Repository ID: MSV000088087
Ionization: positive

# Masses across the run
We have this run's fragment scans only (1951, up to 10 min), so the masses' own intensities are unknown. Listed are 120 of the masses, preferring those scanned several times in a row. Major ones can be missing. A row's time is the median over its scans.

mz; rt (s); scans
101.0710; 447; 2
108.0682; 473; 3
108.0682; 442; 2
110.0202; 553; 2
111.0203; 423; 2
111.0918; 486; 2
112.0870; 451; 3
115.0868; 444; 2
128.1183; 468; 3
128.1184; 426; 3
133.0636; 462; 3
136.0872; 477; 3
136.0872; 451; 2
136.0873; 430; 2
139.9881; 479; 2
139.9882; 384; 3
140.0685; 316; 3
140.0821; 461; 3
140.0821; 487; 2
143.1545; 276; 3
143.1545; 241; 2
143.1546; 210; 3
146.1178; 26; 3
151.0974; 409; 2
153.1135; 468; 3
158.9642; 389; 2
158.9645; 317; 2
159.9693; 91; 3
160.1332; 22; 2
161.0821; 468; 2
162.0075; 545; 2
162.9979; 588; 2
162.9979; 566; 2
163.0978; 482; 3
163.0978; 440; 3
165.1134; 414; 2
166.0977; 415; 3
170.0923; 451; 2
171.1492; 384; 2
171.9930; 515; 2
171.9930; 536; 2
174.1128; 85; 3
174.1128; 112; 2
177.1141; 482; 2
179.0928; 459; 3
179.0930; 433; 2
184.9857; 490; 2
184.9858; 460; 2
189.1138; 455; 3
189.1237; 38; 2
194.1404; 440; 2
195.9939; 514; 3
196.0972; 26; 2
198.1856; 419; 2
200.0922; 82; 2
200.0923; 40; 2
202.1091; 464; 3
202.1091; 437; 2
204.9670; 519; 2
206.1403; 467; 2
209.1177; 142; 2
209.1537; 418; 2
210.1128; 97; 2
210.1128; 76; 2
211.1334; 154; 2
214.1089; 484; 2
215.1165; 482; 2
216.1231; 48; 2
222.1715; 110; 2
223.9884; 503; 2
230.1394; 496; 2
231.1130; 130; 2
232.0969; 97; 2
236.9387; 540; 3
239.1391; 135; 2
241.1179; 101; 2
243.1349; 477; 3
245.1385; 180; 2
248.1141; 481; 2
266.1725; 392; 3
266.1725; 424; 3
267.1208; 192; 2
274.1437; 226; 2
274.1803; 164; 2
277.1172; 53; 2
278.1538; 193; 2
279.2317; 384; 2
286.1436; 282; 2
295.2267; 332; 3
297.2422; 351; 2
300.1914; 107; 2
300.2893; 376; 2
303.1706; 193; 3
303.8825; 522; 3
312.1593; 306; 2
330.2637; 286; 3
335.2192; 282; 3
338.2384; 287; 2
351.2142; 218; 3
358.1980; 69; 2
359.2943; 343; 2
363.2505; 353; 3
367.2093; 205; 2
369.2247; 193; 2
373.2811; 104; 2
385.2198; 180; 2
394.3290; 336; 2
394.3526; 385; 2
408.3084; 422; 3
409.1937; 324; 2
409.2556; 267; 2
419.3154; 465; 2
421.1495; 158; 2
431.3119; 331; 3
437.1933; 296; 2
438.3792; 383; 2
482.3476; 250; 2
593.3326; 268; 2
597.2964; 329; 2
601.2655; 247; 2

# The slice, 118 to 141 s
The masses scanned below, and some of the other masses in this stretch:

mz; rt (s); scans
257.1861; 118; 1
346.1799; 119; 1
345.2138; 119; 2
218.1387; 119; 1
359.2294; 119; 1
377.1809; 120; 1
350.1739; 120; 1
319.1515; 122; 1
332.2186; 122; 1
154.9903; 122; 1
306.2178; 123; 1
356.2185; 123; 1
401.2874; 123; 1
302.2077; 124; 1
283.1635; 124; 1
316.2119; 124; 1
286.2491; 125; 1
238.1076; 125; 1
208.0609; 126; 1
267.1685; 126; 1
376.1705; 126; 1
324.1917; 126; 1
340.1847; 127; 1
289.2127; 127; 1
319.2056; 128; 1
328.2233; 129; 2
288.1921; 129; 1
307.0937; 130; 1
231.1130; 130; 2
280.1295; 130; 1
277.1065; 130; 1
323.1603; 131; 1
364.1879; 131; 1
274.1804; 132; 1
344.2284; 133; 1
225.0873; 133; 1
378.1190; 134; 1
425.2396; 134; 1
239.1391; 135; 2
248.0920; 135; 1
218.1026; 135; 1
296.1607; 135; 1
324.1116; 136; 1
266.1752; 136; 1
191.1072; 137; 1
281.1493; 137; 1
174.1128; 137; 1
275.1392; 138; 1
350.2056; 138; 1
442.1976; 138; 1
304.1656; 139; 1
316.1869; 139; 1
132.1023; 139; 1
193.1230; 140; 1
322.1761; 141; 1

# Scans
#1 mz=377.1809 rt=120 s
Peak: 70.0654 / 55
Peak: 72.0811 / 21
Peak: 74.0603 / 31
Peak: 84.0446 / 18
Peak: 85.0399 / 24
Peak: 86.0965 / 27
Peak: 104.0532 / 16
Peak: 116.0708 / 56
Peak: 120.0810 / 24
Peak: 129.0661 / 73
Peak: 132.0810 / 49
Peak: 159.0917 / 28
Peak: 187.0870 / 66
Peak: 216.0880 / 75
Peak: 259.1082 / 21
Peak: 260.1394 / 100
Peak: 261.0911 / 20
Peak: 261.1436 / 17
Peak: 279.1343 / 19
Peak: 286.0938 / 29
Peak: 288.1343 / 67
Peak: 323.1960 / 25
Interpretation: [M+H]+ of C18H24N4O5; a weak lead is CC(NC(=O)C(Cc1c[nH]c2ccccc12)NC(=O)C(N)C(C)O)C(=O)O or something close to it.
Candidates for C18H24N4O5 [M+H]+, with the chance of each:
CC(NC(=O)C(Cc1c[nH]c2ccccc12)NC(=O)C(N)C(C)O)C(=O)O (0.33)
not listed (0.67)
Peaks:
288.1343 C15H18N3O3+
279.1343 C14H19N2O4+
260.1394 C14H18N3O2+
259.1082 C14H15N2O3+
187.0870 C11H11N2O+
159.0917 C10H11N2+
132.0810 C9H10N+
129.0661 C5H9N2O2+
120.0810 C8H10N+
116.0708 C5H10NO2+
86.0965 C5H12N+
85.0399 C3H5N2O+
84.0446 C4H6NO+
74.0603 C3H8NO+
72.0811 C4H10N+
70.0654 C4H8N+

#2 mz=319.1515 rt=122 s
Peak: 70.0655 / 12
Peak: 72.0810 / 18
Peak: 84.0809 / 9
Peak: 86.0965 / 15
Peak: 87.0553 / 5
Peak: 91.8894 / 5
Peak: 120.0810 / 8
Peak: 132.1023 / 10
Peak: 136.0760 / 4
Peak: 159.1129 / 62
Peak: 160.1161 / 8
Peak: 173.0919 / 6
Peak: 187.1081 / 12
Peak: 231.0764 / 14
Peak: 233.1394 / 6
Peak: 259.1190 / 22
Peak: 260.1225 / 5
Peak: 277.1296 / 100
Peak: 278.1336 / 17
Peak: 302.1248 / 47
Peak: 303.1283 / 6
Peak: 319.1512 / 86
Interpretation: Ion formula probably C14H19N6O3+. A better scan would help confirm this.
Peaks:
319.1512 C14H19N6O3+ precursor
302.1248 C14H16N5O3+
277.1296 C13H17N4O3+
259.1190 C13H15N4O2+
233.1394 C12H17N4O+
231.0764 C12H11N2O3+
187.1081 C8H15N2O3+
173.0919 C7H13N2O3+
159.1129 C7H15N2O2+
136.0760 C8H10NO+
132.1023 C6H14NO2+
120.0810 C8H10N+
87.0553 C3H7N2O+
86.0965 C5H12N+
84.0809 C5H10N+
72.0810 C4H10N+
70.0655 C4H8N+

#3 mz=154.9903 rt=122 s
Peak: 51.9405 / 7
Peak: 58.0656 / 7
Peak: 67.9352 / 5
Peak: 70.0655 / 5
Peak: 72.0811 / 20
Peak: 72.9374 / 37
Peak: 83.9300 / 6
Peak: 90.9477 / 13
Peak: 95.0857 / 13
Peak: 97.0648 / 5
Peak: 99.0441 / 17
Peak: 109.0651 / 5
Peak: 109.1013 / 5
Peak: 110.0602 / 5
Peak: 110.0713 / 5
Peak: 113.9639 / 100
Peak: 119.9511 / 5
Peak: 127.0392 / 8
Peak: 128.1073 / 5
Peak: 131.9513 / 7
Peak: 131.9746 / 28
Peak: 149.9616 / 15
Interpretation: Likely inorganic or metal-containing ion.

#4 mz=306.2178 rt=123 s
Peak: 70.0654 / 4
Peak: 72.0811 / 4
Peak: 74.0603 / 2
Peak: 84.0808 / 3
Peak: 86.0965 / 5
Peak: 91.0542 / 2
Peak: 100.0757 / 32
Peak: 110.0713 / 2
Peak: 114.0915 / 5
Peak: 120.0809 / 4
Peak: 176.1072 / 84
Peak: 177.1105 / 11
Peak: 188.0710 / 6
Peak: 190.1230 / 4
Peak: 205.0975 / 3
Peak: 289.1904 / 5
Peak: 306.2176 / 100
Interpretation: Composition C17H28N3O2+; not identified further.
Peaks:
306.2176 C17H28N3O2+ precursor
289.1904 C17H25N2O2+
190.1230 C12H16NO+
176.1072 C11H14NO+
120.0809 C8H10N+
114.0915 C6H12NO+
100.0757 C5H10NO+
86.0965 C5H12N+
72.0811 C4H10N+
70.0654 C4H8N+

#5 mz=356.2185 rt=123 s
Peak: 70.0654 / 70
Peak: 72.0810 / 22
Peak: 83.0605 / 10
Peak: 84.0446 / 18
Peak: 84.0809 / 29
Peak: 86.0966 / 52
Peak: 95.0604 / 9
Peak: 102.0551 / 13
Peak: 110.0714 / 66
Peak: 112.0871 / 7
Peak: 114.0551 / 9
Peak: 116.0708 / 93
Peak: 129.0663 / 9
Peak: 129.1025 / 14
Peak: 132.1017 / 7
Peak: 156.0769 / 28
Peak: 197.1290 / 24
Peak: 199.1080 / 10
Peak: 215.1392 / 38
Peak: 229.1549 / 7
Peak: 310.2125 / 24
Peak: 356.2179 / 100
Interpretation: Neutral losses: CH2O2 to 310.2125. Formula candidates: C17H30N3O5+ 0.78. Top candidate: [M+H]+ of C17H29N3O5. Under C17H30N3O5+: peaks explained: 310.2125 C16H28N3O3+, 229.1549 C11H21N2O3+, 215.1392 C10H19N2O3+, 199.1080 C9H15N2O3+, 197.1290 C10H17N2O2+, 156.0769 C6H10N3O2+, 132.1017 C6H14NO2+, 129.1025 C6H13N2O+, 129.0663 C5H9N2O2+, 116.0708 C5H10NO2+, 114.0551 C5H8NO2+, 112.0871 C5H10N3+, 110.0714 C5H8N3+, 102.0551 C4H8NO2+, 95.0604 C5H7N2+, 86.0966 C5H12N+, 84.0809 C5H10N+, 84.0446 C4H6NO+, 83.0605 C4H7N2+, 72.0810 C4H10N+, 70.0654 C4H8N+.

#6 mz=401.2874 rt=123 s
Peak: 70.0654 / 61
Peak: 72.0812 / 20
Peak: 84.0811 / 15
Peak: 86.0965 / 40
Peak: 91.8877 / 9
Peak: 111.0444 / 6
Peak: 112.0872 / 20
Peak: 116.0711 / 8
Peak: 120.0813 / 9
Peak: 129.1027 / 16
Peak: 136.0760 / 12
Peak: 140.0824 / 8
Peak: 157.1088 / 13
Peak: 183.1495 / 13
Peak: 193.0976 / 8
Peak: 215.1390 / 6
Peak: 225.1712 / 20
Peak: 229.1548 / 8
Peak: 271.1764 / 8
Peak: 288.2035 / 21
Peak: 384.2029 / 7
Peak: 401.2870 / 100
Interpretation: Ion C18H37N6O4+, likely [M+H]+ of C18H36N6O4; structure open. Likely class: Polypeptides.
Candidates for C18H36N6O4 [M+H]+, with the chance of each:
Arg-Ile-Ile, CCC(C)C(NC(=O)C(NC(=O)C(N)CCCN=C(N)N)C(C)CC)C(=O)O (0.08)
Arg-Ile-Leu, CCC(C)C(NC(=O)C(N)CCCN=C(N)N)C(=O)NC(CC(C)C)C(=O)O (0.04)
Arg-Leu-Ile, CCC(C)C(NC(=O)C(CC(C)C)NC(=O)C(N)CCCN=C(N)N)C(=O)O (0.04)
not listed (0.84)
Peaks:
401.2870 C18H37N6O4+ precursor
288.2035 C12H26N5O3+
271.1764 C12H23N4O3+
229.1548 C11H21N2O3+
225.1712 C11H21N4O+
215.1390 C10H19N2O3+
193.0976 C10H13N2O2+
183.1495 C10H19N2O+
157.1088 C6H13N4O+
140.0824 C6H10N3O+
136.0760 C8H10NO+
129.1027 C6H13N2O+
120.0813 C8H10N+
116.0711 C5H10NO2+
112.0872 C5H10N3+
111.0444 C6H7O2+
86.0965 C5H12N+
84.0811 C5H10N+
72.0812 C4H10N+
70.0654 C4H8N+

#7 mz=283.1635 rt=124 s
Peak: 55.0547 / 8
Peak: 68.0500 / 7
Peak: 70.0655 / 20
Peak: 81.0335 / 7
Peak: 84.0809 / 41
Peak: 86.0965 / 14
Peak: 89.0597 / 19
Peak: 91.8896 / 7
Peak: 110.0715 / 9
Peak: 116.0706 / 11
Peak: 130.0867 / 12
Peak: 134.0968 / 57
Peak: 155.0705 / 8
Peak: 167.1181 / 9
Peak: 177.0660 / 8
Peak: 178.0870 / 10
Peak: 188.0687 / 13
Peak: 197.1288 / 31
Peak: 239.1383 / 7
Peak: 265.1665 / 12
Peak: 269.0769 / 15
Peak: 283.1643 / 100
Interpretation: Ion C12H24N2NaO4+, likely [M+Na]+ of C12H24N2O4; structure open. Likely class: Carboxylic acids and derivatives. Another ion of the same compound would help confirm this.
Peaks:
283.1643 C12H24N2NaO4+ precursor
197.1288 C10H17N2O2+
178.0870 C10H12NO2+
167.1181 C9H15N2O+
155.0705 C8H11O3+
134.0968 C9H12N+
130.0867 C6H12NO2+
116.0706 C5H10NO2+
89.0597 C4H9O2+
86.0965 C5H12N+
84.0809 C5H10N+
81.0335 C5H5O+
70.0655 C4H8N+
68.0500 C4H6N+
55.0547 C4H7+

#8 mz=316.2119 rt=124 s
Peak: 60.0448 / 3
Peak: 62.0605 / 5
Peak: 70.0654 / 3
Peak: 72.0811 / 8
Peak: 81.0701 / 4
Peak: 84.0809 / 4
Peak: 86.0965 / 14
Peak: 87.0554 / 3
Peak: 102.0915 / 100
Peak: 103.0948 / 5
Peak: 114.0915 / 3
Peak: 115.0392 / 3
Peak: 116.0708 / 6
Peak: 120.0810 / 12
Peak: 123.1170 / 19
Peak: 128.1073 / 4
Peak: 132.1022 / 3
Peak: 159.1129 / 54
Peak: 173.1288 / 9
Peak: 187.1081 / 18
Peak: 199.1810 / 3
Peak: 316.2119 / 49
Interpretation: Ion C16H30NO5+, likely [M+H]+ of C16H29NO5; structure open. A better scan would help confirm this.
Candidates for C16H29NO5 [M+H]+, with the chance of each:
COC(=O)CCC(=O)OCCN1C(C)(C)CC(O)CC1(C)C (0.09)
CC1(C)CC(OC(=O)CCCC(=O)O)CC(C)(C)N1CCO (in silico) (0.03)
not listed (0.88)
Peaks:
316.2119 C16H30NO5+ precursor
123.1170 C9H15+
120.0810 C8H10N+
116.0708 C5H10NO2+
102.0915 C5H12NO+
86.0965 C5H12N+
84.0809 C5H10N+
72.0811 C4H10N+
62.0605 C2H8NO+

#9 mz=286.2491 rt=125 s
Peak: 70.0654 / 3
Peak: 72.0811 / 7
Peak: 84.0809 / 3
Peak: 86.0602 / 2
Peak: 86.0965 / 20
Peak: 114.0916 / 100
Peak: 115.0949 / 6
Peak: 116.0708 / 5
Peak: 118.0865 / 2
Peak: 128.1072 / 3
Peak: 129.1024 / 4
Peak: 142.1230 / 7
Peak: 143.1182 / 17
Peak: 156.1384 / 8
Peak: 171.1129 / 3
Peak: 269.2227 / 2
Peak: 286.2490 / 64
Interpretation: Composition C15H32N3O2+; not identified further.
Peaks:
286.2490 C15H32N3O2+ precursor
156.1384 C9H18NO+
143.1182 C7H15N2O+
142.1230 C8H16NO+
129.1024 C6H13N2O+
116.0708 C5H10NO2+
114.0916 C6H12NO+
86.0965 C5H12N+
72.0811 C4H10N+

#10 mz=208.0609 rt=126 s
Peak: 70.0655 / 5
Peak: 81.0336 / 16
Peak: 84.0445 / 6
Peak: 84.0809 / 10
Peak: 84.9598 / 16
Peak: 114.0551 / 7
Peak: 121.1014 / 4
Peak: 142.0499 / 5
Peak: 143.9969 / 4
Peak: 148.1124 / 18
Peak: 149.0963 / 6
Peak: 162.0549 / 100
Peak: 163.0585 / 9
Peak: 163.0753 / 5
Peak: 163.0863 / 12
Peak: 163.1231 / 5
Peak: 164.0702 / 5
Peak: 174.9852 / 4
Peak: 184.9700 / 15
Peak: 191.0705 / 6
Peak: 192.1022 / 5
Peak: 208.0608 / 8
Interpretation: Composition C10H10NO4+; not identified further. A better scan would help confirm this.
Peaks:
208.0608 C10H10NO4+ precursor
164.0702 C9H10NO2+
162.0549 C9H8NO2+
142.0499 C6H8NO3+
84.0445 C4H6NO+
81.0336 C5H5O+

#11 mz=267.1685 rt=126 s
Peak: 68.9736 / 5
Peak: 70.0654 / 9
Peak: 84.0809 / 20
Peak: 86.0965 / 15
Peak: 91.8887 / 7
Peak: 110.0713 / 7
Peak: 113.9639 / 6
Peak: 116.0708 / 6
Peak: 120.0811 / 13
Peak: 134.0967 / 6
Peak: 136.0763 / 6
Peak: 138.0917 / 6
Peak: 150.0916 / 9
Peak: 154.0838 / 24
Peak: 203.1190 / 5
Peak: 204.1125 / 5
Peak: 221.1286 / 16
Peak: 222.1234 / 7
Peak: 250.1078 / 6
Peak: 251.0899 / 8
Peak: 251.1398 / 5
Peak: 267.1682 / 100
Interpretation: Ion C12H24N2NaO3+, likely [M+Na]+ of C12H24N2O3; structure open. Likely class: Carboxylic acids and derivatives. A better scan would help confirm this.
Candidates for C12H24N2O3 [M+Na]+, with the chance of each:
Isoleucylisoleucine, CCC(C)C(N)C(=O)NC(C(=O)O)C(C)CC (0.05)
H-Ile-Leu-OH, CCC(C)C(N)C(=O)NC(CC(C)C)C(=O)O (0.03)
Leucylleucine, CC(C)CC(N)C(=O)NC(CC(C)C)C(=O)O (0.03)
not listed (0.89)
Peaks:
267.1682 C12H24N2NaO3+ precursor
154.0838 C6H13NNaO2+
150.0916 C9H12NO+
138.0917 C8H12NO+
136.0763 C8H10NO+
134.0967 C9H12N+
120.0811 C8H10N+
116.0708 C5H10NO2+
86.0965 C5H12N+
84.0809 C5H10N+
70.0654 C4H8N+

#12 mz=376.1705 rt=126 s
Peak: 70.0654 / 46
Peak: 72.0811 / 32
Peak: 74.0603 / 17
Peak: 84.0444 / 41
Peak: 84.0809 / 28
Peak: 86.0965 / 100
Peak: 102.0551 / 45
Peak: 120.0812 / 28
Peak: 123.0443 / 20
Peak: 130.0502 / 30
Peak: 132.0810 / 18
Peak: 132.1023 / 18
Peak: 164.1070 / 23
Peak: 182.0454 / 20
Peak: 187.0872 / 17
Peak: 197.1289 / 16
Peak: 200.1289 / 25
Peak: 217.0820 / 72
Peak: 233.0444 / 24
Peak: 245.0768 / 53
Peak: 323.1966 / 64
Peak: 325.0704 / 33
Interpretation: Low-mass fragments fit 164.1070 C10H14NO+, 132.1023 C6H14NO2+, 132.0810 C9H10N+, 130.0502 C5H8NO3+, 123.0443 C7H7O2+, 120.0812 C8H10N+, 102.0551 C4H8NO2+, 86.0965 C5H12N+, 84.0809 C5H10N+, 84.0444 C4H6NO+, 74.0603 C3H8NO+, 72.0811 C4H10N+, 70.0654 C4H8N+.

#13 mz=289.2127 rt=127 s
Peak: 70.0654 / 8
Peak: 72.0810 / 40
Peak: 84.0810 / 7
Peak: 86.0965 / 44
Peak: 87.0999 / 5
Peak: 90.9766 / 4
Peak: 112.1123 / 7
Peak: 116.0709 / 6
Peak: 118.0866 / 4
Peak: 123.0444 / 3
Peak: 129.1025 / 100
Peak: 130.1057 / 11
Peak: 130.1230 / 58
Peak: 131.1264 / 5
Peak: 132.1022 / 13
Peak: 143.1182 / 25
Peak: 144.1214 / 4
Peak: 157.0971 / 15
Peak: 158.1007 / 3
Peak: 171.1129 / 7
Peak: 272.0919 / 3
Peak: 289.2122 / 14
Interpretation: Ion formula probably C14H29N2O4+. Likely class: Carboxylic acids and derivatives.
Peaks:
289.2122 C14H29N2O4+ precursor
171.1129 C8H15N2O2+
157.0971 C7H13N2O2+
143.1182 C7H15N2O+
132.1022 C6H14NO2+
130.1230 C7H16NO+
129.1025 C6H13N2O+
116.0709 C5H10NO2+
112.1123 C7H14N+
86.0965 C5H12N+
84.0810 C5H10N+
72.0810 C4H10N+
70.0654 C4H8N+

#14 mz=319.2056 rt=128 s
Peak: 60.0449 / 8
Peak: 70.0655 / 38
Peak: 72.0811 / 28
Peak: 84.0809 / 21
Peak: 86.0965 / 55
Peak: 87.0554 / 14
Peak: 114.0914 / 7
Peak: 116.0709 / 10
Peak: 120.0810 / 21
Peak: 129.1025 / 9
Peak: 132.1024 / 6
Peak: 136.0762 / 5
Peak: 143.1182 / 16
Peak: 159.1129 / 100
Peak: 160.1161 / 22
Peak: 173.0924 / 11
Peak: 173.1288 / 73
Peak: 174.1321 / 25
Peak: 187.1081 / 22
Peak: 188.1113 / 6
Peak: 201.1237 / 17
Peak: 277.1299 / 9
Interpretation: Ion formula probably C14H28N3O5+. The selected precursor is its M+1 isotope peak.

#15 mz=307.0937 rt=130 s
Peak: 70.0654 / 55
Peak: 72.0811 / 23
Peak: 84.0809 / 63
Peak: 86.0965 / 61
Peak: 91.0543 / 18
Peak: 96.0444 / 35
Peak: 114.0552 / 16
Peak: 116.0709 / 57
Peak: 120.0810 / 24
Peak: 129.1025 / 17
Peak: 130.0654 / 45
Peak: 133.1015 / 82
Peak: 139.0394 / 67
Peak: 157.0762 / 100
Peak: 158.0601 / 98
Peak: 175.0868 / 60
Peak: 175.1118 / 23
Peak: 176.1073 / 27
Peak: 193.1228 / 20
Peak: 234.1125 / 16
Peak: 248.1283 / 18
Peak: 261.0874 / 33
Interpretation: Neutral losses: CH2O2 to 261.0874. Low-mass fragments fit 157.0762 C10H9N2+, 139.0394 C7H7O3+, 133.1015 C10H13+, 130.0654 C9H8N+, 120.0810 C8H10N+, 116.0709 C5H10NO2+, 114.0552 C5H8NO2+, 96.0444 C5H6NO+, 91.0543 C7H7+, 86.0965 C5H12N+, 84.0809 C5H10N+, 72.0811 C4H10N+, 70.0654 C4H8N+.

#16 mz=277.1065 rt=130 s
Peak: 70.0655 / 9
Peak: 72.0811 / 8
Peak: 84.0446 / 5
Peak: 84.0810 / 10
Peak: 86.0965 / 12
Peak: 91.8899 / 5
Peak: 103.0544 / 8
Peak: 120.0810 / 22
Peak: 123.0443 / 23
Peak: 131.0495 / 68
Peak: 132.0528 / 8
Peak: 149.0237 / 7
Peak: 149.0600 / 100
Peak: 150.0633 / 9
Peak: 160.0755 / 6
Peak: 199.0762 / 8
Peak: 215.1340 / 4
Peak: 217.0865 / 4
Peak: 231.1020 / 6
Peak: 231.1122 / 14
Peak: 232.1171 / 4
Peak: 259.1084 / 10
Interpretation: Neutral losses: C6H10O4 to 131.0495. Low-mass fragments fit 160.0755 C10H10NO+, 123.0443 C7H7O2+, 120.0810 C8H10N+, 103.0544 C8H7+, 86.0965 C5H12N+, 84.0810 C5H10N+, 72.0811 C4H10N+, 70.0655 C4H8N+.

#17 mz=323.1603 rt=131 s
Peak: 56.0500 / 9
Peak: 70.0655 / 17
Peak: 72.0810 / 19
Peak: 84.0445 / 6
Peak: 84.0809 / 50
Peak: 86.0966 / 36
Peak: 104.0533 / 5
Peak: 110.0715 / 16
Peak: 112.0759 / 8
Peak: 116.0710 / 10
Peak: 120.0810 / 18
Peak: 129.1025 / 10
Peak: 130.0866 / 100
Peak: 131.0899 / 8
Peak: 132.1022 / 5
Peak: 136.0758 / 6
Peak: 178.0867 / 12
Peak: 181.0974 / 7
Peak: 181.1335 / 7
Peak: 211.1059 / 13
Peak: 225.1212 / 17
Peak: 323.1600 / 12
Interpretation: Ion C16H23N2O5+, likely [M+H]+ of C16H22N2O5; structure open.
Peaks:
323.1600 C16H23N2O5+ precursor
181.1335 C10H17N2O+
181.0974 C9H13N2O2+
178.0867 C10H12NO2+
136.0758 C8H10NO+
132.1022 C6H14NO2+
130.0866 C6H12NO2+
129.1025 C6H13N2O+
120.0810 C8H10N+
116.0710 C5H10NO2+
112.0759 C6H10NO+
86.0966 C5H12N+
84.0809 C5H10N+
84.0445 C4H6NO+
72.0810 C4H10N+
70.0655 C4H8N+
56.0500 C3H6N+

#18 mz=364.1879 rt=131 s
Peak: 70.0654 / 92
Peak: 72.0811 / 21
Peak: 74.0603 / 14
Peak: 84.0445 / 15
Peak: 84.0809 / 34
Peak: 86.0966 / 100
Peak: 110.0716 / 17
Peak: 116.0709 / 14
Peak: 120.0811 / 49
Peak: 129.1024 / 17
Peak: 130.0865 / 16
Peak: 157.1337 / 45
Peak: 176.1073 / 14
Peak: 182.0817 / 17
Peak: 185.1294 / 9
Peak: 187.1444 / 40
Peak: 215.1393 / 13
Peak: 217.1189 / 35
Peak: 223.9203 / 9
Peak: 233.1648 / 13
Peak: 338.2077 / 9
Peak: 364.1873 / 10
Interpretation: Low-mass fragments fit 157.1337 C8H17N2O+, 130.0865 C6H12NO2+, 129.1024 C6H13N2O+, 120.0811 C8H10N+, 116.0709 C5H10NO2+, 110.0716 C5H8N3+, 86.0966 C5H12N+, 84.0809 C5H10N+, 84.0445 C4H6NO+, 74.0603 C3H8NO+, 72.0811 C4H10N+, 70.0654 C4H8N+.

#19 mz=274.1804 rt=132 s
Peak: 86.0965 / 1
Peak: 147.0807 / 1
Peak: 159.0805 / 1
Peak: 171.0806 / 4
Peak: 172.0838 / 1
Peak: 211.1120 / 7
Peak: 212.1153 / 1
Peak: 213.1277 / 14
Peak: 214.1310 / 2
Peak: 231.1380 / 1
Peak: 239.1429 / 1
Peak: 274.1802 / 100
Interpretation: Composition C17H24NO2+; not identified further.
Peaks:
274.1802 C17H24NO2+ precursor
239.1429 C17H19O+
231.1380 C15H19O2+
213.1277 C15H17O+
211.1120 C15H15O+
171.0806 C12H11O+
159.0805 C11H11O+
86.0965 C5H12N+

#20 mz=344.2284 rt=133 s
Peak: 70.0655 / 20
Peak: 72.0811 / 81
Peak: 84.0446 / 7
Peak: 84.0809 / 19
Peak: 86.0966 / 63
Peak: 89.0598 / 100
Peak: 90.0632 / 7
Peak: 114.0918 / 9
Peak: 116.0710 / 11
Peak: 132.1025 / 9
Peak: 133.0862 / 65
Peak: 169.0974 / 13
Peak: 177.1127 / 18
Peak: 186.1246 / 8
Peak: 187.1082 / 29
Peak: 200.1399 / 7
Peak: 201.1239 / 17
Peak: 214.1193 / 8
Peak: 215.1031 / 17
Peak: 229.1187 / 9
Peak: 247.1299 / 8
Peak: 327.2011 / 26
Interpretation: Composition C14H34NO8+; not identified further. Likely class: Organooxygen compounds.
Peaks:
327.2011 C14H31O8+
177.1127 C8H17O4+
133.0862 C6H13O3+
89.0598 C4H9O2+

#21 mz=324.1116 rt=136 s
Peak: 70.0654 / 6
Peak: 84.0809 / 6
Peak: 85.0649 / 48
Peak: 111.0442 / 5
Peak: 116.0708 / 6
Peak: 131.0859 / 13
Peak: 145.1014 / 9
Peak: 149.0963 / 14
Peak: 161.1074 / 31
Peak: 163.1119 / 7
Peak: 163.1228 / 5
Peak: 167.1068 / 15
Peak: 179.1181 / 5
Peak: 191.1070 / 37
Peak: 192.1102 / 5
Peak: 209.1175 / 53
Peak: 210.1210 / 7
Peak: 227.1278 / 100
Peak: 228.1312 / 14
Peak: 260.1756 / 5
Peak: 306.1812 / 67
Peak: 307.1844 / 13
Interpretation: Low-mass fragments fit 163.1228 C10H15N2+, 163.1119 C11H15O+, 161.1074 C10H13N2+, 149.0963 C10H13O+, 145.1014 C11H13+, 131.0859 C10H11+, 116.0708 C5H10NO2+, 111.0442 C6H7O2+, 85.0649 C5H9O+, 84.0809 C5H10N+, 70.0654 C4H8N+.

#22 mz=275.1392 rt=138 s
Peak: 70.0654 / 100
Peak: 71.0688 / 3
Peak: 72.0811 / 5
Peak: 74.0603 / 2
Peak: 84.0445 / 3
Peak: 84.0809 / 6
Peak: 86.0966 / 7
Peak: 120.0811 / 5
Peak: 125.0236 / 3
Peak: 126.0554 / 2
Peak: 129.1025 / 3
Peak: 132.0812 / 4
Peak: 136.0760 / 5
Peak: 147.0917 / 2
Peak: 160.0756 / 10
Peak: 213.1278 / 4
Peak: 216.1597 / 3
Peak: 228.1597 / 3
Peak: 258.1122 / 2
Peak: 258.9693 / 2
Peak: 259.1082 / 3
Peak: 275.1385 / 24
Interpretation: Composition C15H19N2O3+; not identified further.
Peaks:
275.1385 C15H19N2O3+ precursor
160.0756 C10H10NO+
136.0760 C8H10NO+
132.0812 C9H10N+
120.0811 C8H10N+
86.0966 C5H12N+
84.0809 C5H10N+
72.0811 C4H10N+
70.0654 C4H8N+

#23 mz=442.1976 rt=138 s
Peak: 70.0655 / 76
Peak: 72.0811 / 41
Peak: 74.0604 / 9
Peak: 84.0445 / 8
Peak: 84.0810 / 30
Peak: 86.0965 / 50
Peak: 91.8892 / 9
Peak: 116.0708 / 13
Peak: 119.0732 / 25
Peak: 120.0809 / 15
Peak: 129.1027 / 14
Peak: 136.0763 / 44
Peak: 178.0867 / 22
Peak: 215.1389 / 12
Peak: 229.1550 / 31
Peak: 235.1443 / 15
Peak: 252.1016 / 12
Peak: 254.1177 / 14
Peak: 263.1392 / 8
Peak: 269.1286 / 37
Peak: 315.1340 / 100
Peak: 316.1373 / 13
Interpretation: Ion C23H28N3O6+, likely [M+H]+ of C23H27N3O6; structure open. Likely class: Carboxylic acids and derivatives.
Candidates for C23H27N3O6 [M+H]+, with the chance of each:
CC(C)C1NC(=O)C(N)Cc2ccc(O)c(c2)Oc2ccc(cc2)CC(C(=O)O)NC1=O (in silico) (0.17)
CCCC1NC(=O)C(N)Cc2ccc(O)c(c2)Oc2ccc(cc2)CC(C(=O)O)NC1=O (in silico) (0.03)
not listed (0.80)
Peaks:
315.1340 C17H19N2O4+
269.1286 C16H17N2O2+
263.1392 C14H19N2O3+
254.1177 C16H16NO2+
252.1016 C16H14NO2+
235.1443 C13H19N2O2+
229.1550 C11H21N2O3+
215.1389 C10H19N2O3+
178.0867 C10H12NO2+
136.0763 C8H10NO+
129.1027 C6H13N2O+
120.0809 C8H10N+
119.0732 C8H9N+•
116.0708 C5H10NO2+
86.0965 C5H12N+
84.0810 C5H10N+
84.0445 C4H6NO+
74.0604 C3H8NO+
72.0811 C4H10N+
70.0655 C4H8N+

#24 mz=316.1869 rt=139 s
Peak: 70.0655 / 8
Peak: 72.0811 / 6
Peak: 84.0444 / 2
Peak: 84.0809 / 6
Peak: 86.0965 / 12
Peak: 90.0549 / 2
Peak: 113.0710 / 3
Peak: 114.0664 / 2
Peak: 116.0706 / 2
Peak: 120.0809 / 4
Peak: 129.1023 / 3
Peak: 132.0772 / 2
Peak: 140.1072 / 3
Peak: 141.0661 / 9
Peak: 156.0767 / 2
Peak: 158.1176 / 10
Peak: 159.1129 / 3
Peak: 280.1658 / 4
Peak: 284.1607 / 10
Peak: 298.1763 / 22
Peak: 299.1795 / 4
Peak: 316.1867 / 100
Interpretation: Composition C14H26N3O5+; not identified further.
Peaks:
316.1867 C14H26N3O5+ precursor
298.1763 C14H24N3O4+
284.1607 C13H22N3O4+
280.1658 C14H22N3O3+
159.1129 C7H15N2O2+
158.1176 C8H16NO2+
156.0767 C6H10N3O2+
141.0661 C6H9N2O2+
140.1072 C8H14NO+
132.0772 C4H10N3O2+
129.1023 C6H13N2O+
120.0809 C8H10N+
116.0706 C5H10NO2+
114.0664 C4H8N3O+
113.0710 C5H9N2O+
90.0549 C3H8NO2+
86.0965 C5H12N+
84.0809 C5H10N+
84.0444 C4H6NO+
72.0811 C4H10N+
70.0655 C4H8N+

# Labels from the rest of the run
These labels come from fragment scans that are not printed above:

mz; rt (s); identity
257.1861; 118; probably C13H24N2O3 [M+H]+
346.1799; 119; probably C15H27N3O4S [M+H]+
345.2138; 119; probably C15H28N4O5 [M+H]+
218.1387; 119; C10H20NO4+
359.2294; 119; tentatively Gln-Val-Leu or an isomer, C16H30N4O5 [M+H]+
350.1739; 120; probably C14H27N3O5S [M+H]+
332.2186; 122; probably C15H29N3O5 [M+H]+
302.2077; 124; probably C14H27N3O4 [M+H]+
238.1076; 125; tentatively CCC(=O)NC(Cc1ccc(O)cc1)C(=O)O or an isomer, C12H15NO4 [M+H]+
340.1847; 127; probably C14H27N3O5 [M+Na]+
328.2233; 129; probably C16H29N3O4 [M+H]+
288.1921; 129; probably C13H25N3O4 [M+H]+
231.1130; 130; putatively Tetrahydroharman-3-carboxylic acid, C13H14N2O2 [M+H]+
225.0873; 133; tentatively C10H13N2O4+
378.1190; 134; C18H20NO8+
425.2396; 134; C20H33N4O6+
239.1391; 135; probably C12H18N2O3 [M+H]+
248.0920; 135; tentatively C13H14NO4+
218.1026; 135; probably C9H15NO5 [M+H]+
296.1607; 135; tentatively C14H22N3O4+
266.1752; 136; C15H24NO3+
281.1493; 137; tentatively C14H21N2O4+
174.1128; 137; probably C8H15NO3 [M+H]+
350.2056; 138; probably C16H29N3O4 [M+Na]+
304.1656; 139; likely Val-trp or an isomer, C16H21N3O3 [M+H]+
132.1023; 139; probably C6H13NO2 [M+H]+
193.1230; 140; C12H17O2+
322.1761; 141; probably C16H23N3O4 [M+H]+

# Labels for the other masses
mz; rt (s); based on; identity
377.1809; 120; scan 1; tentatively CC(NC(=O)C(Cc1c[nH]c2ccccc12)NC(=O)C(N)C(C)O)C(=O)O or an isomer, C18H24N4O5 [M+H]+
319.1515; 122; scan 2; tentatively C14H19N6O3+
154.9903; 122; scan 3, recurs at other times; probably an inorganic or metal-containing ion (perhaps background, or a peak's tail)
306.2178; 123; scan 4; C17H28N3O2+
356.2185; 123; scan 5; unassigned
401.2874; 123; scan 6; probably C18H36N6O4 [M+H]+
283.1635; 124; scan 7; probably C12H24N2O4 [M+Na]+
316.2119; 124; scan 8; probably C16H29NO5 [M+H]+
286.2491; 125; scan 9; C15H32N3O2+
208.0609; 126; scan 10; probably C10H10NO4+
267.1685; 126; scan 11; probably C12H24N2O3 [M+Na]+
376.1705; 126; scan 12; unassigned
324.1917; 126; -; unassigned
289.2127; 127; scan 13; tentatively C14H29N2O4+
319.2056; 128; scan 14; perhaps an isotope peak of C14H28N3O5+
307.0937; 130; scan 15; unassigned
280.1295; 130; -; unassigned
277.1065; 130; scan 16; unassigned
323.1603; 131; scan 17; probably C16H22N2O5 [M+H]+
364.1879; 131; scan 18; unassigned
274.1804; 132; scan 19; C17H24NO2+
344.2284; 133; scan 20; C14H34NO8+
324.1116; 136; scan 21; unassigned
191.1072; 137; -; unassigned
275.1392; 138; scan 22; C15H19N2O3+
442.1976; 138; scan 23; probably C23H27N3O6 [M+H]+
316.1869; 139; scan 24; C14H26N3O5+